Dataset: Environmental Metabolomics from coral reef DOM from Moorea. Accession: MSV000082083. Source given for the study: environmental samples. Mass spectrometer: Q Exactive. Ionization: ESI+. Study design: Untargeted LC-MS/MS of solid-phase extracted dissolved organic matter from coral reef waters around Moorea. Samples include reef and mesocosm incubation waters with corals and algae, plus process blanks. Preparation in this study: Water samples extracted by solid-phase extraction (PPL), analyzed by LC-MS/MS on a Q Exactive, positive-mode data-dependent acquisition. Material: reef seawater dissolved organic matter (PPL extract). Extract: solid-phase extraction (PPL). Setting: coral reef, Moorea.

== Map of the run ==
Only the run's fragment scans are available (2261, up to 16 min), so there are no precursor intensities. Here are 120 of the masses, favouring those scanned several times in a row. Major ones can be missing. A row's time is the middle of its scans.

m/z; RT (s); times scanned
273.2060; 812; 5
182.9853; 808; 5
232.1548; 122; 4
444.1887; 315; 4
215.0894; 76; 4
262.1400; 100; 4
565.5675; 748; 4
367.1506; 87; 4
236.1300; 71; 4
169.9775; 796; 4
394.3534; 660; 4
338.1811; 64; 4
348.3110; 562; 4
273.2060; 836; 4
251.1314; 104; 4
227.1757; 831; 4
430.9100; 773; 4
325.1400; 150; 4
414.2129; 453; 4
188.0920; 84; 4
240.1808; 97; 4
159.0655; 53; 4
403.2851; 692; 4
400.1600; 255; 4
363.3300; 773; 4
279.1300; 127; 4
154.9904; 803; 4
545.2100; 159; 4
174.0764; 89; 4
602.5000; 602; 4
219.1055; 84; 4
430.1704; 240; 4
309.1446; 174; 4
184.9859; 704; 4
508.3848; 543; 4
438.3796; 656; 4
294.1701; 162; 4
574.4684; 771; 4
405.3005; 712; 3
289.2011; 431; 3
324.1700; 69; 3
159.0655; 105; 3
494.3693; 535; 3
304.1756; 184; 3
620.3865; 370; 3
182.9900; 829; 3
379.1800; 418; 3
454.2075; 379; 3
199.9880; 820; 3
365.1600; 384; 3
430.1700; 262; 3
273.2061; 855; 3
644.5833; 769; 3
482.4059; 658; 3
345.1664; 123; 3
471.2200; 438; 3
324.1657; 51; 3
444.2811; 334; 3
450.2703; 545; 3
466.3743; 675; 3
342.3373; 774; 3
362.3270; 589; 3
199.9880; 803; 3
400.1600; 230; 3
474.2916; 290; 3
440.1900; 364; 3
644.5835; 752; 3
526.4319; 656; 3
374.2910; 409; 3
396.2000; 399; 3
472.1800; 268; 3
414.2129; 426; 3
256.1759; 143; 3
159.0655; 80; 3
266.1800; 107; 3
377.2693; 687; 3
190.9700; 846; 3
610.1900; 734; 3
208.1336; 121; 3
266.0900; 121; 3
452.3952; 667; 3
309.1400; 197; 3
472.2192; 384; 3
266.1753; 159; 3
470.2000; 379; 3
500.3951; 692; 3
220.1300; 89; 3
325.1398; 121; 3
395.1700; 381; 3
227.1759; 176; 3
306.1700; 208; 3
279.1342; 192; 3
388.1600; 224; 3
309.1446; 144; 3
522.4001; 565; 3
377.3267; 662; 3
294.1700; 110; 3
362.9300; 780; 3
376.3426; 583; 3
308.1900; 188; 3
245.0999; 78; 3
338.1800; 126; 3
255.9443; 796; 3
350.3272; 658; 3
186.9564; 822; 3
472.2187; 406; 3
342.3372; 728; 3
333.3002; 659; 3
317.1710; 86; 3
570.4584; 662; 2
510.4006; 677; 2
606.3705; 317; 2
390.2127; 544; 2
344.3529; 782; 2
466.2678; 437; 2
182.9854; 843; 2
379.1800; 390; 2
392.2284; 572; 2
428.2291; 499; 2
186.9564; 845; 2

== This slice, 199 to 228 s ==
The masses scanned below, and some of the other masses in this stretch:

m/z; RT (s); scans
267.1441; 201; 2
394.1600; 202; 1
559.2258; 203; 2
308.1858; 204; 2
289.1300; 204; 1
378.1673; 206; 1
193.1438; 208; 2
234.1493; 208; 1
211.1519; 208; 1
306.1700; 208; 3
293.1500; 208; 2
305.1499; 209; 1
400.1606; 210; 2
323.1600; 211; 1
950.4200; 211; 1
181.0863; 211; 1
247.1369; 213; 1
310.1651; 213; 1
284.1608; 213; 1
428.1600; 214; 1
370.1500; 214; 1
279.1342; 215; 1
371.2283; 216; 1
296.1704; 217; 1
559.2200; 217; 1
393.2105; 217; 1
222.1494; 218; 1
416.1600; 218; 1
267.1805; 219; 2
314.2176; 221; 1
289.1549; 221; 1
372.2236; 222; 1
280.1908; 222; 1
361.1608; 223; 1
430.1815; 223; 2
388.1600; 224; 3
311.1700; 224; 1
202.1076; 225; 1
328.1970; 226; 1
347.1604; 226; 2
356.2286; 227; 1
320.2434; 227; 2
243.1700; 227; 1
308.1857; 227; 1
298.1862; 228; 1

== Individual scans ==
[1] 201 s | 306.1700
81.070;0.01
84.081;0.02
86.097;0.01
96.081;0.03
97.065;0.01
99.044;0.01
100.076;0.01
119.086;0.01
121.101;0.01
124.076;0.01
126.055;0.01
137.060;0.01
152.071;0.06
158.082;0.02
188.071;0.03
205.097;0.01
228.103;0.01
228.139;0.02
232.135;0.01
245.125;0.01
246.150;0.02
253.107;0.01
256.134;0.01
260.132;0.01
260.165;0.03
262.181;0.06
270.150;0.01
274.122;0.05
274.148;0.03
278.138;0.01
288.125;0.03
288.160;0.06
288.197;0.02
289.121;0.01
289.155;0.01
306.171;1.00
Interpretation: The ion is C17H24NO4+.
Peaks: 306.171 C17H24NO4+ precursor; 288.160 C17H22NO3+ (H2O lost); 278.138 C15H20NO4+ (C2H4 lost); 270.150 C17H20NO2+ (2 H2O lost); 262.181 C16H24NO2+ (CO2 lost); 260.165 C16H22NO2+ (CH2O2 lost); 256.134 C16H18NO2+; 246.150 C15H20NO2+ (C2H4O2 lost); 228.139 C15H18NO+ (C2H6O3 lost); 228.103 C14H14NO2+; 188.071 C11H10NO2+; 158.082 C7H12NO3+; 152.071 C8H10NO2+; 137.060 C8H9O2+; 126.055 C6H8NO2+; 124.076 C7H10NO+; 121.101 C9H13+; 119.086 C9H11+; 100.076 C5H10NO+; 99.044 C5H7O2+; 97.065 C6H9O+; 96.081 C6H10N+; 86.097 C5H12N+; 84.081 C5H10N+; 81.070 C6H9+

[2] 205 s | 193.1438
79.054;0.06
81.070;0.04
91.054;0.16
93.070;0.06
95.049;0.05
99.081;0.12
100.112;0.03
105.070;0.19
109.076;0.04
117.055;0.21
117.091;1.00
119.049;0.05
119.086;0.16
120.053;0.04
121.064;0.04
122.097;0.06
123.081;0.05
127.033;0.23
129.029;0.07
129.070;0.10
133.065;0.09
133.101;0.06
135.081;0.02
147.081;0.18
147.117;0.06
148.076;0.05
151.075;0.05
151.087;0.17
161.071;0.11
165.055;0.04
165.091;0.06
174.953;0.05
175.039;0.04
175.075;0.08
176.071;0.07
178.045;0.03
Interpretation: Likely formula C9H20O4 ([M+H]+, ion C9H21O4+).
Peaks: 123.081 C8H11O+; 117.091 C6H13O2+ (C3H8O2 lost); 105.070 C8H9+; 99.081 C6H11O+; 95.049 C6H7O+; 93.070 C7H9+; 91.054 C7H7+; 81.070 C6H9+; 79.054 C6H7+

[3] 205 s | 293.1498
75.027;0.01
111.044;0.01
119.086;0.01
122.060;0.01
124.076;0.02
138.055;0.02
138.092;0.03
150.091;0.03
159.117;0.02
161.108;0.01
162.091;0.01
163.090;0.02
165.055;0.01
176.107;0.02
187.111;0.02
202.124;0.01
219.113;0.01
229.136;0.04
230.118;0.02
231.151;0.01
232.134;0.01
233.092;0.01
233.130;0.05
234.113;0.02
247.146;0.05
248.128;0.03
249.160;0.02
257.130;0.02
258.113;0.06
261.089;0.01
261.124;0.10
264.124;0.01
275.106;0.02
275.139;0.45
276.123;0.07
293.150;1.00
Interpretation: The ion is C15H21N2O4+.
Peaks: 293.150 C15H21N2O4+ precursor; 276.123 C15H18NO4+ (NH3 lost); 275.139 C15H19N2O3+ (H2O lost); 261.124 C14H17N2O3+ (CH4O lost); 258.113 C15H16NO3+ (H2O + NH3 lost); 249.160 C14H21N2O2+ (CO2 lost); 248.128 C14H18NO3+ (CH3NO lost); 247.146 C14H19N2O2+ (CH2O2 lost); 234.113 C13H16NO3+ (C2H5NO lost); 230.118 C14H16NO2+ (CH5NO2 lost); 159.117 C12H15+; 150.091 C9H12NO+; 138.092 C8H12NO+; 138.055 C7H8NO2+

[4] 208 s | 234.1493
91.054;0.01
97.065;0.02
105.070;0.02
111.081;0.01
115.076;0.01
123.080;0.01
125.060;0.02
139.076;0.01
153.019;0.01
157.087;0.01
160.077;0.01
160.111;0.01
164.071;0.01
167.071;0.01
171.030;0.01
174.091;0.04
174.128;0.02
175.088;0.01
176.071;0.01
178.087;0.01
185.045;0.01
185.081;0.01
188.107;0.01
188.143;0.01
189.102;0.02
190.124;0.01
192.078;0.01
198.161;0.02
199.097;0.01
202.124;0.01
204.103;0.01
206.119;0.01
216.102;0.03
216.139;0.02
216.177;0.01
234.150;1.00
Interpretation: The ion is C14H20NO2+.
Peaks: 234.150 C14H20NO2+ precursor; 216.139 C14H18NO+ (H2O lost); 204.103 C12H14NO2+ (C2H6 lost); 202.124 C13H16NO+ (CH4O lost); 190.124 C12H16NO+ (C2H4O lost); 188.143 C13H18N+ (CH2O2 lost); 188.107 C12H14NO+ (C2H6O lost); 178.087 C10H12NO2+ (C4H8 lost); 176.071 C10H10NO2+ (C4H10 lost); 174.128 C12H16N+ (C2H4O2 lost); 174.091 C11H12NO+ (C3H8O lost); 164.071 C9H10NO2+ (C5H10 lost); 160.077 C10H10NO+ (C4H10O lost); 139.076 C8H11O2+ (C6H9N lost); 125.060 C7H9O2+; 123.080 C8H11O+; 115.076 C6H11O2+; 111.081 C7H11O+; 105.070 C8H9+; 97.065 C6H9O+; 91.054 C7H7+

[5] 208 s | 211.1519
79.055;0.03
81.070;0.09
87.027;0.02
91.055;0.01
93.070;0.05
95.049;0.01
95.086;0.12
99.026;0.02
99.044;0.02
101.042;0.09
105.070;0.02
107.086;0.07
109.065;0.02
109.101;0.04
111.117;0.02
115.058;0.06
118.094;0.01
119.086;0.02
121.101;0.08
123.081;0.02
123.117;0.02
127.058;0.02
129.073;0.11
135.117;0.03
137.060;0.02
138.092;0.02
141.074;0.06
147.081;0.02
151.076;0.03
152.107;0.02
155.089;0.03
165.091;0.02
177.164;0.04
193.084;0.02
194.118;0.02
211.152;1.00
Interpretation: The ion is C13H23S+.
Peaks: 211.152 C13H23S+ precursor; 177.164 C13H21+ (H2S lost); 155.089 C9H15S+ (C4H8 lost); 141.074 C8H13S+ (C5H10 lost); 135.117 C10H15+ (C3H8S lost); 129.073 C7H13S+ (C6H10 lost); 127.058 C7H11S+ (C6H12 lost); 123.117 C9H15+ (C4H8S lost); 121.101 C9H13+ (C4H10S lost); 119.086 C9H11+; 115.058 C6H11S+ (C7H12 lost); 111.117 C8H15+; 109.101 C8H13+; 107.086 C8H11+; 105.070 C8H9+; 101.042 C5H9S+; 99.026 C5H7S+; 95.086 C7H11+; 93.070 C7H9+; 91.055 C7H7+; 87.027 C4H7S+; 81.070 C6H9+; 79.055 C6H7+

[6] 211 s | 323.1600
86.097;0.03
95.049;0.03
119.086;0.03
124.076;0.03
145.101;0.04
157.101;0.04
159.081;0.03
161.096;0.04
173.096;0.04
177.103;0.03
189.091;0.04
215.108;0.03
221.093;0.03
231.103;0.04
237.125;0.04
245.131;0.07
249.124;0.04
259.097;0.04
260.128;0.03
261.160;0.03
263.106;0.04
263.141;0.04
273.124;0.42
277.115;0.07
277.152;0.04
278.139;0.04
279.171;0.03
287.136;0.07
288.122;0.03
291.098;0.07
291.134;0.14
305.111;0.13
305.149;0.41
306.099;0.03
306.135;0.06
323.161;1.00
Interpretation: Ion formula probably C16H23N2O5+.
Peaks: 323.161 C16H23N2O5+ precursor; 306.135 C16H20NO5+ (NH3 lost); 305.149 C16H21N2O4+ (H2O lost); 291.134 C15H19N2O4+ (CH4O lost); 288.122 C16H18NO4+ (H2O + NH3 lost); 279.171 C15H23N2O3+ (CO2 lost); 278.139 C15H20NO4+ (CH3NO lost); 273.124 C15H17N2O3+; 261.160 C15H21N2O2+ (CH2O3 lost); 260.128 C15H18NO3+ (CH5NO2 lost); 259.097 C15H15O4+; 249.124 C13H17N2O3+ (C3H6O2 lost); 237.125 C12H17N2O3+ (C4H6O2 lost); 231.103 C14H15O3+ (C2H8N2O2 lost); 221.093 C11H13N2O3+; 215.108 C14H15O2+; 189.091 C12H13O2+; 177.103 C10H13N2O+; 173.096 C12H13O+; 161.096 C11H13O+; 159.081 C11H11O+; 157.101 C12H13+; 145.101 C11H13+; 124.076 C7H10NO+; 119.086 C9H11+; 95.049 C6H7O+; 86.097 C5H12N+

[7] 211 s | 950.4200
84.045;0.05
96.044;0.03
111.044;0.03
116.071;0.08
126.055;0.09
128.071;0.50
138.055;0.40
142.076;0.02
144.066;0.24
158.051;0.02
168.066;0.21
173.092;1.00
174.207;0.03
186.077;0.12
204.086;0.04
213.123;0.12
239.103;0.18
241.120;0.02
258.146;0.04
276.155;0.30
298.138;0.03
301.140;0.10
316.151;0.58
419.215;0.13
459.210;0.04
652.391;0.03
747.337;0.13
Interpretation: Likely formula C39H63N7O20 ([M+H]+, ion C39H64N7O20+).
Peaks: 419.215 C17H31N4O8+; 239.103 C11H15N2O4+; 213.123 C10H17N2O3+; 173.092 C7H13N2O3+; 168.066 C8H10NO3+; 144.066 C6H10NO3+; 138.055 C7H8NO2+; 128.071 C6H10NO2+; 126.055 C6H8NO2+; 116.071 C5H10NO2+; 84.045 C4H6NO+

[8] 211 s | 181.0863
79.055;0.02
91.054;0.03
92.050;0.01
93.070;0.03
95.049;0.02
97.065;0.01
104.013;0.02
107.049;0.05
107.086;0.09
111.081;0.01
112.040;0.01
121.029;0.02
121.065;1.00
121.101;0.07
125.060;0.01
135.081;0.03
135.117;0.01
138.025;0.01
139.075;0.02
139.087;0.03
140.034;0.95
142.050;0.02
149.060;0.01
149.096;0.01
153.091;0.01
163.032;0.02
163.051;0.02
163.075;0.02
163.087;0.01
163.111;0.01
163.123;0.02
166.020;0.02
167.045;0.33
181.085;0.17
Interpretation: Likely formula C10H12O3 ([M+H]+, ion C10H13O3+).

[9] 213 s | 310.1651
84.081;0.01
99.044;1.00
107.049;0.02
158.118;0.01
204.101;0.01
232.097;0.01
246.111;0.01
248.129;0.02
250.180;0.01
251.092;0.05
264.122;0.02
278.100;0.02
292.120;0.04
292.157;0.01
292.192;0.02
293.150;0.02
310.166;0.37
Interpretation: Ion formula probably C16H24NO5+.
Peaks: 310.166 C16H24NO5+ precursor; 251.092 C13H15O5+ (C3H9N lost); 99.044 C5H7O2+

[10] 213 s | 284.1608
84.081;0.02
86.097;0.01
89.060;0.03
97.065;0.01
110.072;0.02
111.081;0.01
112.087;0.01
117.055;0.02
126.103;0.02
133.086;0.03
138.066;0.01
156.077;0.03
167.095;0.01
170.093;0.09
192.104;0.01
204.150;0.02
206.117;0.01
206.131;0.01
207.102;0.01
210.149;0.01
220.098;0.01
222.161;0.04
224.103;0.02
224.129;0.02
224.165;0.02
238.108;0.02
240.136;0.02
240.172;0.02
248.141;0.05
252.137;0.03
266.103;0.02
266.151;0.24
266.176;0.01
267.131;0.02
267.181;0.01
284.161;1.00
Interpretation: Ion formula probably C13H22N3O4+.
Peaks: 284.161 C13H22N3O4+ precursor; 266.151 C13H20N3O3+ (H2O lost); 248.141 C13H18N3O2+ (2 H2O lost); 238.108 C12H16NO4+ (CH6N2 lost); 224.129 C12H18NO3+ (CH4N2O lost); 224.103 C10H14N3O3+ (C3H8O lost); 222.161 C12H20N3O+ (CH2O3 lost); 210.149 C12H20NO2+ (CH2N2O2 lost); 207.102 C12H15O3+ (CH7N3O lost); 204.150 C12H18N3+ (CH4O4 lost); 170.093 C7H12N3O2+; 156.077 C6H10N3O2+; 138.066 C6H8N3O+; 133.086 C6H13O3+; 126.103 C6H12N3+; 117.055 C5H9O3+; 112.087 C5H10N3+; 111.081 C7H11O+; 110.072 C5H8N3+; 97.065 C6H9O+; 89.060 C4H9O2+; 86.097 C5H12N+; 84.081 C5H10N+

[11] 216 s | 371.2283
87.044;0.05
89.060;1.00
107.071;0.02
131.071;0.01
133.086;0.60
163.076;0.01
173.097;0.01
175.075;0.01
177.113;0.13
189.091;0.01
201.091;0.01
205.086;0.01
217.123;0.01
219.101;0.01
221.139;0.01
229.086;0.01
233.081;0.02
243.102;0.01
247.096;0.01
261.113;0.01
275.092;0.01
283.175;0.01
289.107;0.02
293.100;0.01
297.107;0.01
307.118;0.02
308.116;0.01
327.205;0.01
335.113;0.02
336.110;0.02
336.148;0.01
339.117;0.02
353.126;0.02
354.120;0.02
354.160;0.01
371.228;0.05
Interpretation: [M+H]+ of C16H34O9: Octaethylene glycol, OCCOCCOCCOCCOCCOCCOCCOCCO.
Structure candidates for C16H34O9 [M+H]+, most likely first: Octaethylene glycol, OCCOCCOCCOCCOCCOCCOCCOCCO, p=91%; other, p=9%
Peaks: 371.228 C16H35O9+ precursor; 177.113 C8H17O4+ (piece *CCOCCOCCOCCO); 133.086 C6H13O3+ (piece *CCOCCOCCO); 89.060 C4H9O2+ (piece *CCOCCO); 87.044 C4H7O2+

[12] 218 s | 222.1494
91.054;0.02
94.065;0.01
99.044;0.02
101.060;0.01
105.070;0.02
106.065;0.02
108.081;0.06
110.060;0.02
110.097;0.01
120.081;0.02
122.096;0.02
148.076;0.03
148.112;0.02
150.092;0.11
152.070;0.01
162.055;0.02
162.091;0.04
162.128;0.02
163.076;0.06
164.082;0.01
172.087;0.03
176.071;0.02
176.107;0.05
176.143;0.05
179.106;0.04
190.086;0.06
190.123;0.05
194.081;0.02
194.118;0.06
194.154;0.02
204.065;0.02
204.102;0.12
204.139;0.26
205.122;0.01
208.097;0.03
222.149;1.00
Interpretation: The ion is C13H20NO2+.
Peaks: 222.149 C13H20NO2+ precursor; 205.122 C13H17O2+ (NH3 lost); 204.139 C13H18NO+ (H2O lost); 194.154 C12H20NO+ (CO lost); 194.118 C11H16NO2+ (C2H4 lost); 190.123 C12H16NO+ (CH4O lost); 179.106 C11H15O2+ (C2H5N lost); 176.143 C12H18N+ (CH2O2 lost); 176.107 C11H14NO+ (C2H6O lost); 163.076 C10H11O2+ (C3H9N lost); 162.128 C11H16N+ (C2H4O2 lost); 162.091 C10H12NO+ (C3H8O lost); 152.070 C8H10NO2+ (C5H10 lost); 150.092 C9H12NO+ (C4H8O lost); 148.112 C10H14N+ (C3H6O2 lost); 148.076 C9H10NO+ (C4H10O lost); 122.096 C8H12N+; 120.081 C8H10N+; 110.060 C6H8NO+; 108.081 C7H10N+; 106.065 C7H8N+; 105.070 C8H9+; 99.044 C5H7O2+; 94.065 C6H8N+; 91.054 C7H7+

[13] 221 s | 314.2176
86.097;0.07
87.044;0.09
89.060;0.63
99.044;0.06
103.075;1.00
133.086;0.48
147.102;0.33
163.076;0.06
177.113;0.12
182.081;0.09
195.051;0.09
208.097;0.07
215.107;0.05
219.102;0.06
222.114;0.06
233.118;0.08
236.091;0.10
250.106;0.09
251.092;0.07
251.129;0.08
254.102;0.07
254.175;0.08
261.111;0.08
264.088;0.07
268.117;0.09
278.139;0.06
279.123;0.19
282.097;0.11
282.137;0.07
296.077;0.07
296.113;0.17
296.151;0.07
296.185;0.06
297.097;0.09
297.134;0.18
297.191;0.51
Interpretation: Likely formula C13H28O7 ([M+NH4]+, ion C13H32NO7+).
Structure candidates for C13H28O7 [M+NH4]+, most likely first: hexaethylene glycol monomethyl ether, COCCOCCOCCOCCOCCOCCO, p=46%; other, p=54%
Peaks: 297.191 C13H29O7+ (NH3 lost); 163.076 C10H11O2+; 147.102 C7H15O3+; 133.086 C6H13O3+; 103.075 C5H11O2+; 99.044 C5H7O2+; 89.060 C4H9O2+; 87.044 C4H7O2+

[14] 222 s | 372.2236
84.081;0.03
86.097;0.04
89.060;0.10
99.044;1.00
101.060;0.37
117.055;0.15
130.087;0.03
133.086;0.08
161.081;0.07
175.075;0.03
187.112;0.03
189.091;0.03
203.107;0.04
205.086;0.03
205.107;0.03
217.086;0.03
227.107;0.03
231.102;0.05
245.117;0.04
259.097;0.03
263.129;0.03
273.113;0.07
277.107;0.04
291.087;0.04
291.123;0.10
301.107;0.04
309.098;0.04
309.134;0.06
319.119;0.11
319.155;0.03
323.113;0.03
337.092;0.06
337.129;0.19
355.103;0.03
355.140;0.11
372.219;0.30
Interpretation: Likely formula C15H30O9 ([M+NH4]+, ion C15H34NO9+).
Peaks: 372.219 C15H34NO9+ precursor; 161.081 C7H13O4+; 133.086 C6H13O3+; 117.055 C5H9O3+; 101.060 C5H9O2+; 99.044 C5H7O2+; 89.060 C4H9O2+

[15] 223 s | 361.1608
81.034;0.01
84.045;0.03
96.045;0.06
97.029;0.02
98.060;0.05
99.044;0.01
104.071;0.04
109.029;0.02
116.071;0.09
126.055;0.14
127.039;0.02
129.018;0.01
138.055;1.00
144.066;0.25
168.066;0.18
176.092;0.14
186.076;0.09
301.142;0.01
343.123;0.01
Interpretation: Ion formula probably C15H25N2O8+.
Structure candidates, most likely first: COC(=O)C(C)NC(=O)C(C)OC1C(O)C2COC(O2)C1NC(C)=O as [M+H]+ (in silico), p=9%; COC(=O)C(C)NC(=O)C(C)OC1C(O)C(CO)OC(O)C1NC(C)=O as [M+H-H2O]+ (in silico), p=4%; other, p=87%
Peaks: 186.076 C8H12NO4+; 176.092 C7H14NO4+; 168.066 C8H10NO3+; 144.066 C6H10NO3+; 138.055 C7H8NO2+; 126.055 C6H8NO2+; 116.071 C5H10NO2+; 104.071 C4H10NO2+; 98.060 C5H8NO+; 96.045 C5H6NO+

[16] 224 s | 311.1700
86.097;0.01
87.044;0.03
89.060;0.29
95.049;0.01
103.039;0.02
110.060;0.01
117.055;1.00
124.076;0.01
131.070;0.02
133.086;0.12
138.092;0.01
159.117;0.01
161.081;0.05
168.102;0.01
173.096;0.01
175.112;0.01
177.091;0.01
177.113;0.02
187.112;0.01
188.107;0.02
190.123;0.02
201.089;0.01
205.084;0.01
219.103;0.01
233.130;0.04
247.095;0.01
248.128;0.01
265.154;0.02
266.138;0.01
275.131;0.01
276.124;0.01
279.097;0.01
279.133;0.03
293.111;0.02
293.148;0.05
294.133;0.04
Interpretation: The ion is C13H27O8+.
Peaks: 161.081 C7H13O4+; 133.086 C6H13O3+; 117.055 C5H9O3+; 89.060 C4H9O2+

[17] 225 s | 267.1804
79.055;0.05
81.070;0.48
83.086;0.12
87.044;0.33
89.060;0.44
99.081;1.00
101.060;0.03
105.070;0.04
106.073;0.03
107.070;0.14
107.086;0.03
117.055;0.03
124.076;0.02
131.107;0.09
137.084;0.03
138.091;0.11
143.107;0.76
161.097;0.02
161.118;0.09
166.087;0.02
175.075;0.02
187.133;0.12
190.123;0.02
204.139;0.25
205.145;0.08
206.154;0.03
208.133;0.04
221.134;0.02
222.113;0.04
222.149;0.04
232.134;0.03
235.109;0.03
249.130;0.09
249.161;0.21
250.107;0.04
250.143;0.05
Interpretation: Likely formula C12H26O6 ([M+H]+, ion C12H27O6+).
Peaks: 187.133 C10H19O3+; 161.118 C8H17O3+; 143.107 C8H15O2+; 131.107 C7H15O2+; 107.070 C4H11O3+; 99.081 C6H11O+; 89.060 C4H9O2+; 87.044 C4H7O2+; 83.086 C6H11+; 81.070 C6H9+; 79.055 C6H7+

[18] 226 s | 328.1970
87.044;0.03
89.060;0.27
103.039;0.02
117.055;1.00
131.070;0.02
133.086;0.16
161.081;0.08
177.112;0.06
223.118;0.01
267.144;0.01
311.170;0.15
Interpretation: Likely COC(=O)COCCOCCOCCOCCOCCO (C13H26O8, [M+NH4]+). Class: Carboxylic acids and derivatives.
Structure candidates for C13H26O8 [M+NH4]+, most likely first: COC(=O)COCCOCCOCCOCCOCCO, p=73%; other, p=27%
Peaks: 311.170 C13H27O8+ (NH3 lost); 177.112 C8H17O4+ (piece *CCOCCOCCOCCO); 161.081 C7H13O4+; 133.086 C6H13O3+ (piece *CCOCCOCCO); 117.055 C5H9O3+; 89.060 C4H9O2+ (piece *CCOCCO)

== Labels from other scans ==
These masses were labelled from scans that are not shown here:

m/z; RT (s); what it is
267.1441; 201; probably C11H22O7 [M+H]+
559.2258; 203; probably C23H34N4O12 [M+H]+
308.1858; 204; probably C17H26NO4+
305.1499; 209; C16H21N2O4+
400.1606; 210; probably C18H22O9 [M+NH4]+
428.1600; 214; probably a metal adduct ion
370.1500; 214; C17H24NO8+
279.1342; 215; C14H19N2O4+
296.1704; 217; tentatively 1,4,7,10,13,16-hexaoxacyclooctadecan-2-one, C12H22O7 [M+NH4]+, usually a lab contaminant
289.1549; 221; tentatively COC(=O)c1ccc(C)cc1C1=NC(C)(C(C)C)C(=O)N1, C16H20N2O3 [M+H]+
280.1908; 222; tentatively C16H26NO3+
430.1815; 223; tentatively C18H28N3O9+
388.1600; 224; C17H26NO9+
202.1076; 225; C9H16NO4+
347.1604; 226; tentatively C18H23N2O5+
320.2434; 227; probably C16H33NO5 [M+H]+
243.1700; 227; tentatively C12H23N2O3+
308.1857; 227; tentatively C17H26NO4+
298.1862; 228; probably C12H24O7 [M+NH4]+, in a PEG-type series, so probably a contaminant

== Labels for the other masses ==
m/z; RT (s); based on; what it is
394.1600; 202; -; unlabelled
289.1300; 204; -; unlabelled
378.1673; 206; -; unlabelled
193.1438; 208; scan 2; probably C9H20O4 [M+H]+
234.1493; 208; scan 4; C14H20NO2+
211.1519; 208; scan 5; C13H23S+
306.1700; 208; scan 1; C17H24NO4+
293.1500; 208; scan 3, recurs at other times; C15H21N2O4+ (perhaps background, or a peak's tail)
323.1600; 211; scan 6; tentatively C16H23N2O5+
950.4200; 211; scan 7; probably C39H63N7O20 [M+H]+
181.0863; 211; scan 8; probably C10H12O3 [M+H]+
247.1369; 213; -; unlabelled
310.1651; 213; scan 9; tentatively C16H24NO5+
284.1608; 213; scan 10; tentatively C13H22N3O4+
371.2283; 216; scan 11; Octaethylene glycol, C16H34O9 [M+H]+, usually a lab contaminant
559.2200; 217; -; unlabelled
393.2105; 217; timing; probably [M+Na]+ of the molecule that gives 371.2283 (Octaethylene glycol), usually a lab contaminant
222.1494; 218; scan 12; C13H20NO2+
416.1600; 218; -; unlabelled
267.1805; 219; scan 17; probably C12H26O6 [M+H]+, in a PEG-type series, so probably a contaminant
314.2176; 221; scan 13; probably C13H28O7 [M+NH4]+, in a PEG-type series, so probably a contaminant
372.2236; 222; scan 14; probably C15H30O9 [M+NH4]+, in a PEG-type series, so probably a contaminant
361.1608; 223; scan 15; tentatively C15H25N2O8+
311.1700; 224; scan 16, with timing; probably [M+H]+ of the molecule that gives 328.1970 (likely COC(=O)COCCOCCOCCOCCOCCO), usually a lab contaminant
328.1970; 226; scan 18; likely COC(=O)COCCOCCOCCOCCOCCO, C13H26O8 [M+NH4]+, usually a lab contaminant
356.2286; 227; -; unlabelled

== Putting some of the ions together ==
- At 216 s, 2 masses probably come from one molecule, Octaethylene glycol (C16H34O9), usually a lab contaminant: 371.2283 [M+H]+ and 393.2105 [M+Na]+.
- At 226 s, 2 masses probably come from one molecule, likely COC(=O)COCCOCCOCCOCCOCCO (C13H26O8), usually a lab contaminant: 328.1970 [M+NH4]+ and 311.1700 [M+H]+.